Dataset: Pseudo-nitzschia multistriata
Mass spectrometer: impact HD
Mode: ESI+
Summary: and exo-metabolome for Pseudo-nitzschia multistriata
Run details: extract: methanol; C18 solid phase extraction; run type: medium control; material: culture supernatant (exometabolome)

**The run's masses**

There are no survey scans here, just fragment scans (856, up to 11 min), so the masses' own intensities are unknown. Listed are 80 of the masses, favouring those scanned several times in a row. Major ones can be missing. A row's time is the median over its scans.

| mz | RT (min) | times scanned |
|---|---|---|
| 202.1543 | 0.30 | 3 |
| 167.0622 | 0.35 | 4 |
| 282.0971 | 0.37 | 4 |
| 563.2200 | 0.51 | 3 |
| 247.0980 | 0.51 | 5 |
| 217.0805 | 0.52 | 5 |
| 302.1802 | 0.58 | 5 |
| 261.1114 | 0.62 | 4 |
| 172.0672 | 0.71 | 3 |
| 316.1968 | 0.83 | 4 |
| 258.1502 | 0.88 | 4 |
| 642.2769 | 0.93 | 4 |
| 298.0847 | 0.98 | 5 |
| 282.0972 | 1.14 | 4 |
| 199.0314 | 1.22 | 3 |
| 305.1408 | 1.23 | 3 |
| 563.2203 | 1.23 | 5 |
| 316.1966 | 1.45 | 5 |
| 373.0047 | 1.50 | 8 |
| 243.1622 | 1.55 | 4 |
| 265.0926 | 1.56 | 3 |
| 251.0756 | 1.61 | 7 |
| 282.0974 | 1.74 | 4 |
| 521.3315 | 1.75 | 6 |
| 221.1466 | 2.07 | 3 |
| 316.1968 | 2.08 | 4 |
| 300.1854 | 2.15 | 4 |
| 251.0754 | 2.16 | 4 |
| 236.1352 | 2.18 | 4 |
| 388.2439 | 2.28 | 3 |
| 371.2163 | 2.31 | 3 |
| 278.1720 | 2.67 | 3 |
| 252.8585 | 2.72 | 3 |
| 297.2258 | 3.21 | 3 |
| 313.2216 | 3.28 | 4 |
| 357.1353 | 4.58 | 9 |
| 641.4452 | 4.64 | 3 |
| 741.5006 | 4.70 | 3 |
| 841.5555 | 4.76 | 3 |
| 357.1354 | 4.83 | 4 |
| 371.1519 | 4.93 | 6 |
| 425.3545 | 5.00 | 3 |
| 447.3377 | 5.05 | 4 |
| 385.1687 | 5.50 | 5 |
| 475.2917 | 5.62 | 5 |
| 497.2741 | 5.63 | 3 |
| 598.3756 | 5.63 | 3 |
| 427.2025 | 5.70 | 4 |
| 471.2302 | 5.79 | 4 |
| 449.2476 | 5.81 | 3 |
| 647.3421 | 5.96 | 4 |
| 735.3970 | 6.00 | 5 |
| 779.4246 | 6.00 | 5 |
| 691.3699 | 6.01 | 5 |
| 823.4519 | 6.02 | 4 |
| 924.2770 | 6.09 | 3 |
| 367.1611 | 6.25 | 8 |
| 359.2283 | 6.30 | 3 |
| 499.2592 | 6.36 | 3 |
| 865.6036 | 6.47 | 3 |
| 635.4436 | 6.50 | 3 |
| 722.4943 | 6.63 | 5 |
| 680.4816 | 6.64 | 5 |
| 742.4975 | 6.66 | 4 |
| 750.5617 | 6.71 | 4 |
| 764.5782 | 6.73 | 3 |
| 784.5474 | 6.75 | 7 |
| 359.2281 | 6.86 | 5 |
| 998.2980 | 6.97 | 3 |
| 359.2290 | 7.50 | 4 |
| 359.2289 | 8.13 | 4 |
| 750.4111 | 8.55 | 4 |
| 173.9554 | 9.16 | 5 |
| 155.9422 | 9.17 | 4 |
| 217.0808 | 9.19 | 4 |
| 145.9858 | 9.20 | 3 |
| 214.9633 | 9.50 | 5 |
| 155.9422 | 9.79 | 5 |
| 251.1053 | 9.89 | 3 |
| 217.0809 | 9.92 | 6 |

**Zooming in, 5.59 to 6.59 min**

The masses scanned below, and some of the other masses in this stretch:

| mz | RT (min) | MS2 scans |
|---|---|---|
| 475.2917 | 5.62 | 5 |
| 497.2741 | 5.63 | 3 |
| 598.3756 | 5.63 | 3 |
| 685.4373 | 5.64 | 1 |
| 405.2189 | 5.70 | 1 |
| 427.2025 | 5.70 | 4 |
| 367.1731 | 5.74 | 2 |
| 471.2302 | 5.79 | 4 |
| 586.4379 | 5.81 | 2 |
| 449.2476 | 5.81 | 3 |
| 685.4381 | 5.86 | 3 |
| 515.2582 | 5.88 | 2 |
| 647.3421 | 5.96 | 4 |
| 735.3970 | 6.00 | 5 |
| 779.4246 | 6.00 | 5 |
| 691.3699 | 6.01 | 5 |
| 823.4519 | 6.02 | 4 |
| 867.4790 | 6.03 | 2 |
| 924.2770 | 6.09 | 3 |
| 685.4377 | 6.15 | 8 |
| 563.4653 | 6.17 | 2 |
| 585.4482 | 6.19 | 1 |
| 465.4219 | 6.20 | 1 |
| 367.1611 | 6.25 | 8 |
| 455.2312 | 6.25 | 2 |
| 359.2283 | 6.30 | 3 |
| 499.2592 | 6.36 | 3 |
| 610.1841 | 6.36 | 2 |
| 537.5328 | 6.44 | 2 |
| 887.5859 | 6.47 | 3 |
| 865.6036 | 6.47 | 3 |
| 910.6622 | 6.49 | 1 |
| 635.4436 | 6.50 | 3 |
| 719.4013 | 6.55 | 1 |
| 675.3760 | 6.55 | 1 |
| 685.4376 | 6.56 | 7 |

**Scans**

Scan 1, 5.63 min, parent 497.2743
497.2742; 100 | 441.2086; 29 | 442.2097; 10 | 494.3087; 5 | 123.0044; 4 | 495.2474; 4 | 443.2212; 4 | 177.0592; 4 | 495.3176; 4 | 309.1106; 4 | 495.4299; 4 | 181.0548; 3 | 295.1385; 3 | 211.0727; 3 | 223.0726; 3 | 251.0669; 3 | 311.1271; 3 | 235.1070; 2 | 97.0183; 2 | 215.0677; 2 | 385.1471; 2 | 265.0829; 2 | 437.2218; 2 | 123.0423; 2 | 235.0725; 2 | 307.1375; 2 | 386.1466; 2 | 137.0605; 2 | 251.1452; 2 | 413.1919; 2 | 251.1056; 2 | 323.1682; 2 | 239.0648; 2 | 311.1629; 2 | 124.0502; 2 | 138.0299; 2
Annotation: Fragments with one fitting formula: 138.0299 C5H4N3O2+, 124.0502 C5H6N3O+. No formula scored well. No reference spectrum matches.

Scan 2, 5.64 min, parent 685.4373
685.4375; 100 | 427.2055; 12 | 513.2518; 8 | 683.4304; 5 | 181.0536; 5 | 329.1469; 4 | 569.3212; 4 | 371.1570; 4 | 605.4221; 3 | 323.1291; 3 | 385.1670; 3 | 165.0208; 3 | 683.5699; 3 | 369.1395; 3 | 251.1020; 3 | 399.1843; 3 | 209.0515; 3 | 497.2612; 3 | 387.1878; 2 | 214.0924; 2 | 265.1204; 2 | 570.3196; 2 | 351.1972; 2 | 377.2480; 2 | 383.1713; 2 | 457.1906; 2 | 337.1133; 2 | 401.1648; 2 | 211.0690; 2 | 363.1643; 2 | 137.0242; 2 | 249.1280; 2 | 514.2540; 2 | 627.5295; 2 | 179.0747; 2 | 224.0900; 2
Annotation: The ion is C42H63NaO4P+. This ion alone may not settle the call.

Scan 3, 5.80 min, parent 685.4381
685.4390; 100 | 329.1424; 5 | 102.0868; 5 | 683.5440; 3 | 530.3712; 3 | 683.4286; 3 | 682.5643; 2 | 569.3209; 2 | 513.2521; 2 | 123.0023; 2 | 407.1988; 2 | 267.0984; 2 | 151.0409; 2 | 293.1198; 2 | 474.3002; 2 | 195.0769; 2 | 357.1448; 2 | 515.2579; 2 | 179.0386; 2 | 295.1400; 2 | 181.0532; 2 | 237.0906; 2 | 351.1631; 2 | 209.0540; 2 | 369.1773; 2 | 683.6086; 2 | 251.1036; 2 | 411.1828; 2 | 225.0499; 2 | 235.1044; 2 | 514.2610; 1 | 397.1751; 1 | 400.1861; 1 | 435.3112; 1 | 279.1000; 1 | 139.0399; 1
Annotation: Tentative composition C42H63NaO4P+. This ion alone may not settle the call.

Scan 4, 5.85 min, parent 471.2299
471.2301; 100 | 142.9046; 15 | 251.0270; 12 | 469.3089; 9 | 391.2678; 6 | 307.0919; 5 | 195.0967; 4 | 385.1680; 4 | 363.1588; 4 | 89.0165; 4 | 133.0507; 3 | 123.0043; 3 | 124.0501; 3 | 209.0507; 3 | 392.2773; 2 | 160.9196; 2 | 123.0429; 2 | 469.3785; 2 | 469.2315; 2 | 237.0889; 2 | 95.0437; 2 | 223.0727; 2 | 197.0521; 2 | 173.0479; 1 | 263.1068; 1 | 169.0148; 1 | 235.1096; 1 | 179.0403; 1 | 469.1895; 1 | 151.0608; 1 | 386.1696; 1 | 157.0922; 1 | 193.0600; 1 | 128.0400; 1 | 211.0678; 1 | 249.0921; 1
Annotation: Fragments with one fitting formula: 133.0507 C6H5N4+, 124.0501 C5H6N3O+. No formula scored well. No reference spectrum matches.

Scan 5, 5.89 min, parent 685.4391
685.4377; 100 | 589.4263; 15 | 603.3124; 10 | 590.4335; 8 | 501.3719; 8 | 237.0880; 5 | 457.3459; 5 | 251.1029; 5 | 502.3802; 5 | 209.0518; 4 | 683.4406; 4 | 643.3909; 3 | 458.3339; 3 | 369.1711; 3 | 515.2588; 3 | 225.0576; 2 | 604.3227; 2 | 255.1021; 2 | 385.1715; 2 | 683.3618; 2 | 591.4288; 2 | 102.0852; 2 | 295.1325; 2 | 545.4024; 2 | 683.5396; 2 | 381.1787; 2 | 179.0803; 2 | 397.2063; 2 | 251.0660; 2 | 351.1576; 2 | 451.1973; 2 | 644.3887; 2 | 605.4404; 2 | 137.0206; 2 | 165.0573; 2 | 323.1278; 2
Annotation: Precursor loses C3H6 to 643.3909. Tentative composition C42H63NaO4P+. This ion alone may not settle the call.

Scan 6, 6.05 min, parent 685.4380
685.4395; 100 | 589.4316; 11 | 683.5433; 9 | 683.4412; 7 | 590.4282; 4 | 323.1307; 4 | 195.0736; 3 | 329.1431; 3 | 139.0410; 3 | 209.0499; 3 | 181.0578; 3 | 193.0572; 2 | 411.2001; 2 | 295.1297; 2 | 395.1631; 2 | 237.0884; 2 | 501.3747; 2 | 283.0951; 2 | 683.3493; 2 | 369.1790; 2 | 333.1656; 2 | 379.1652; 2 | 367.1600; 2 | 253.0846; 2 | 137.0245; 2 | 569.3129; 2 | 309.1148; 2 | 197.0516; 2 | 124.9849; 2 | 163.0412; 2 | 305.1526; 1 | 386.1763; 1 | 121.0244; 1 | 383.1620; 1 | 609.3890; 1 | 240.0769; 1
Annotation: The ion is C42H63NaO4P+. This ion alone may not settle the call.

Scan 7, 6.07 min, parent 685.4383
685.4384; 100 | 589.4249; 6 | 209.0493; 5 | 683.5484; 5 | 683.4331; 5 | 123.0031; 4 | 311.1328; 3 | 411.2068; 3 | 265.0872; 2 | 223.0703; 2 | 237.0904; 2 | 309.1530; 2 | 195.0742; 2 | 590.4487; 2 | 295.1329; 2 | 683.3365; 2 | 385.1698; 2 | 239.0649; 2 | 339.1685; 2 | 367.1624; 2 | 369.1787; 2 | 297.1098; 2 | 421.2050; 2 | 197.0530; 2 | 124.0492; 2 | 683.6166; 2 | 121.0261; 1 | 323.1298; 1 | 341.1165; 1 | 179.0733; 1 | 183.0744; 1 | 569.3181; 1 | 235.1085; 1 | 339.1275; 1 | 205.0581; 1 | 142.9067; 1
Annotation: The ion is C42H63NaO4P+. This ion alone may not settle the call.

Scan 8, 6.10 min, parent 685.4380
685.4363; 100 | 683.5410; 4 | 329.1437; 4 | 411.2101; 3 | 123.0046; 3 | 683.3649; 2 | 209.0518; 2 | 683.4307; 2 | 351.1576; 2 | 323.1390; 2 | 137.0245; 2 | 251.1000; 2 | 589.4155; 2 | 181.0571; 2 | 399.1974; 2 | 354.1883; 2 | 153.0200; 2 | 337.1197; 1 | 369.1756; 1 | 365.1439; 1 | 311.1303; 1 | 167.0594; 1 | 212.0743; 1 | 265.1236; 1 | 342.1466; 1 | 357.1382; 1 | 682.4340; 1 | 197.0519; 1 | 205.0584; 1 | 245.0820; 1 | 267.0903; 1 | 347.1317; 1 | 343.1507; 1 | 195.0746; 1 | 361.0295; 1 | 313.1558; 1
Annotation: Tentative composition C42H63NaO4P+. This ion alone may not settle the call.

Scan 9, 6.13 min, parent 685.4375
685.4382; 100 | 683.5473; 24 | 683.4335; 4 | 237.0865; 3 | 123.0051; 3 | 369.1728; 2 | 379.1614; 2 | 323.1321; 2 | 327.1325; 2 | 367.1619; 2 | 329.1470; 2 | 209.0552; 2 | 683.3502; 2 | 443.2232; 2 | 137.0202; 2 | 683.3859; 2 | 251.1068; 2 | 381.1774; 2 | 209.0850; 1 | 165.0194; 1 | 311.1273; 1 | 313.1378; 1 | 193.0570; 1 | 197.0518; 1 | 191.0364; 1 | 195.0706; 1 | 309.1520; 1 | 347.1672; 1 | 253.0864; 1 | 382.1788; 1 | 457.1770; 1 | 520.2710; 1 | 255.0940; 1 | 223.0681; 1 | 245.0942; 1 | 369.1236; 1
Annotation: Tentative composition C42H63NaO4P+. This ion alone may not settle the call.

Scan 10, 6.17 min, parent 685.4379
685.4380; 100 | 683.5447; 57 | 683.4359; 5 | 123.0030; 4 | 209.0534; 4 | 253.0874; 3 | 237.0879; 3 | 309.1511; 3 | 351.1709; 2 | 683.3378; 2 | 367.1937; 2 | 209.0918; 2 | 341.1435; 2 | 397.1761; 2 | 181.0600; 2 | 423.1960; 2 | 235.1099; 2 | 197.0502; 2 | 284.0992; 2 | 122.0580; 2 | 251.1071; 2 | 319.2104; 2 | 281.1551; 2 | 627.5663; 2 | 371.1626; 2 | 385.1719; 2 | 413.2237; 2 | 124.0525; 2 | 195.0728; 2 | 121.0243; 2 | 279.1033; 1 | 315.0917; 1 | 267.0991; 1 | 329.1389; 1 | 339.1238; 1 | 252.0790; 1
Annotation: The ion is C42H63NaO4P+. This ion alone may not settle the call.

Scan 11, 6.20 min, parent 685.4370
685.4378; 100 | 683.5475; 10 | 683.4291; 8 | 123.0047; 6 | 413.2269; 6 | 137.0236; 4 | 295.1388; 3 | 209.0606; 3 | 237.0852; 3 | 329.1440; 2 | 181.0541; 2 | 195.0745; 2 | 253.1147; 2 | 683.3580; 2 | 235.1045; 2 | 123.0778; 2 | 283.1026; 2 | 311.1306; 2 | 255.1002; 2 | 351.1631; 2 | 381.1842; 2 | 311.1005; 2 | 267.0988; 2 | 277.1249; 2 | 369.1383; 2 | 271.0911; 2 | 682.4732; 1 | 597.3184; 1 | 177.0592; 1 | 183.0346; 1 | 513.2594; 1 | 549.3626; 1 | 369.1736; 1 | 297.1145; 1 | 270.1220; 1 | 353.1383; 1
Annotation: The ion is C42H63NaO4P+. This ion alone may not settle the call.

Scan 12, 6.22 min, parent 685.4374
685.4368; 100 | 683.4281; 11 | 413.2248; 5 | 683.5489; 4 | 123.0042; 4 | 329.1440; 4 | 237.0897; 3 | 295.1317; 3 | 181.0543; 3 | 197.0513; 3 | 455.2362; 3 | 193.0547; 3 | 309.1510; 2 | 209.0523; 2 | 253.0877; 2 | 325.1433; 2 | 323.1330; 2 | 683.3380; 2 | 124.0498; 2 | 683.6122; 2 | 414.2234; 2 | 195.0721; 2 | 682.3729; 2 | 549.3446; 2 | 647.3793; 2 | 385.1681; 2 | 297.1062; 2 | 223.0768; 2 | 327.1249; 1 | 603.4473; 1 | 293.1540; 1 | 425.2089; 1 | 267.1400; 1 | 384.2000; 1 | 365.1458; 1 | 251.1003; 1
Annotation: The ion is C42H63NaO4P+. This ion alone may not settle the call.

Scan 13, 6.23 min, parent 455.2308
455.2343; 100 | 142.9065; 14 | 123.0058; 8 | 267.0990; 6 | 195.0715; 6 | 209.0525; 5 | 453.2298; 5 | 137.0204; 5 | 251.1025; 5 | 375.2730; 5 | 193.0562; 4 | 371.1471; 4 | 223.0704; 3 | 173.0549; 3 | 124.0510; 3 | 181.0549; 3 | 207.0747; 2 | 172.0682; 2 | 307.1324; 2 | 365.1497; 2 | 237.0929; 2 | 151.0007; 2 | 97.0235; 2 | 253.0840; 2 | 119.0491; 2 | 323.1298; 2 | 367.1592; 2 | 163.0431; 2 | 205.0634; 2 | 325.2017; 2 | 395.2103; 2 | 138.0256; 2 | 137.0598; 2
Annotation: Precursor loses SO3 to 375.2730. Fragments with one fitting formula: 137.0598 C8H9O2+, 124.0510 C5H6N3O+. No formula scored well. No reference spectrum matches.

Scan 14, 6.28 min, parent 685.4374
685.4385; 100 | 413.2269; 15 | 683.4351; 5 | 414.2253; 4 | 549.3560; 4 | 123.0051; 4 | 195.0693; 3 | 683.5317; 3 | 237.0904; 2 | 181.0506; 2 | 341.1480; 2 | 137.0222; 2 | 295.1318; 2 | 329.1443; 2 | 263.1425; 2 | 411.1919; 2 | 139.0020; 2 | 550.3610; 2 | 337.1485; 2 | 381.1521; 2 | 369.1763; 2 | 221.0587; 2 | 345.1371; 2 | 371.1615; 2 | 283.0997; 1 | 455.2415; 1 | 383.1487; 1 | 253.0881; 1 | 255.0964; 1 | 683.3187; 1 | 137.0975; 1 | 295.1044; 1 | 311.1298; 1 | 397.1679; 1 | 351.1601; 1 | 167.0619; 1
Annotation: Tentative composition C42H63NaO4P+. This ion alone may not settle the call.

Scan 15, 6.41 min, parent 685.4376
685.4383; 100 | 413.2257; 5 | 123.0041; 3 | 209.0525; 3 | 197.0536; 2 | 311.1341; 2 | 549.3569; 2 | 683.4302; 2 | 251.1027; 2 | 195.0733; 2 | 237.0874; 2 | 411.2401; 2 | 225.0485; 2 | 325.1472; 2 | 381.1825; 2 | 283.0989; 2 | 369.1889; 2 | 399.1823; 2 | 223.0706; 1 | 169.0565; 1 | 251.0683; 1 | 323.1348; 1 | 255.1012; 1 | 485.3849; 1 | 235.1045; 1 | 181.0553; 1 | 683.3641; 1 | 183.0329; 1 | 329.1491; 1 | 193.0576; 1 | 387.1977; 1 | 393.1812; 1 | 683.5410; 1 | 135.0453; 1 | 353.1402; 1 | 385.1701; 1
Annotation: The ion is C42H63NaO4P+. This ion alone may not settle the call.

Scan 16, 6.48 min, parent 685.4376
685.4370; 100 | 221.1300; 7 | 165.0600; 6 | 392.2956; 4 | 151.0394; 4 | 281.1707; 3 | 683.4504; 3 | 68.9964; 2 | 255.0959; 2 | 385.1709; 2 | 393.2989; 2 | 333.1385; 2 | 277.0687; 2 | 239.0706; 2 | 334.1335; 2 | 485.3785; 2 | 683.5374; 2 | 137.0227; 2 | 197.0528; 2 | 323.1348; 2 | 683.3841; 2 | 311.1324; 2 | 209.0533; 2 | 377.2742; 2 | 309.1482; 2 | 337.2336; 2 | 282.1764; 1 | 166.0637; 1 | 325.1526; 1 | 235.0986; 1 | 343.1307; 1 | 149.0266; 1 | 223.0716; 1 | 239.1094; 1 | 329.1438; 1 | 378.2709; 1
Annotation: The ion is C42H63NaO4P+. This ion alone may not settle the call.

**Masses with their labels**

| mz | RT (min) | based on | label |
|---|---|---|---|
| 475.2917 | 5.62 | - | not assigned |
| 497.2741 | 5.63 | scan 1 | not assigned |
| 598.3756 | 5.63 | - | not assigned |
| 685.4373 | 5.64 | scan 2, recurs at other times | probably C42H63NaO4P+ (perhaps background, or a peak's tail) |
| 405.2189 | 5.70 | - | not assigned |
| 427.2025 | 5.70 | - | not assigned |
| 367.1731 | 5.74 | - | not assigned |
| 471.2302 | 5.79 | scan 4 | not assigned |
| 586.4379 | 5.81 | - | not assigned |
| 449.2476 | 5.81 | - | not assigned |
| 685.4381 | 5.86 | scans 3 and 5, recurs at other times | tentatively C42H63NaO4P+ (perhaps background, or a peak's tail) |
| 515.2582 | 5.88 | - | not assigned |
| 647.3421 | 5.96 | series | likely an ethoxylated polymer, one of a series with steps of C2H4O |
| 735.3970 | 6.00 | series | likely an ethoxylated polymer, one of a series with steps of C2H4O |
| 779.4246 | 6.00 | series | likely an ethoxylated polymer, one of a series with steps of C2H4O |
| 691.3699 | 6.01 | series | likely an ethoxylated polymer, one of a series with steps of C2H4O |
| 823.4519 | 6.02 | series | likely an ethoxylated polymer, one of a series with steps of C2H4O |
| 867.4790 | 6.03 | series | likely an ethoxylated polymer, one of a series with steps of C2H4O |
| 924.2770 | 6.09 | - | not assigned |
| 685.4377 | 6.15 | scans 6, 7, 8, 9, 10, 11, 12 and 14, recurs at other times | probably C42H63NaO4P+ (perhaps background, or a peak's tail) |
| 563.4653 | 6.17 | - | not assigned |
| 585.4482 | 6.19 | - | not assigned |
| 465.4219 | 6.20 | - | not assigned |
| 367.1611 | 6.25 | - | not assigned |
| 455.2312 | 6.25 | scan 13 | not assigned |
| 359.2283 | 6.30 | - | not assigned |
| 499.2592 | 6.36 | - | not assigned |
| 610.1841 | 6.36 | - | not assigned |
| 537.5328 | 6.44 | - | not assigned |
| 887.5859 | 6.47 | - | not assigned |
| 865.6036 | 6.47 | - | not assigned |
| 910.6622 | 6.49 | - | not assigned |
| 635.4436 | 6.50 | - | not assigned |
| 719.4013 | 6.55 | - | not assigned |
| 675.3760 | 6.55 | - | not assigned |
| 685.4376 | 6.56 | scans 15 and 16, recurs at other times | probably C42H63NaO4P+ (perhaps background, or a peak's tail) |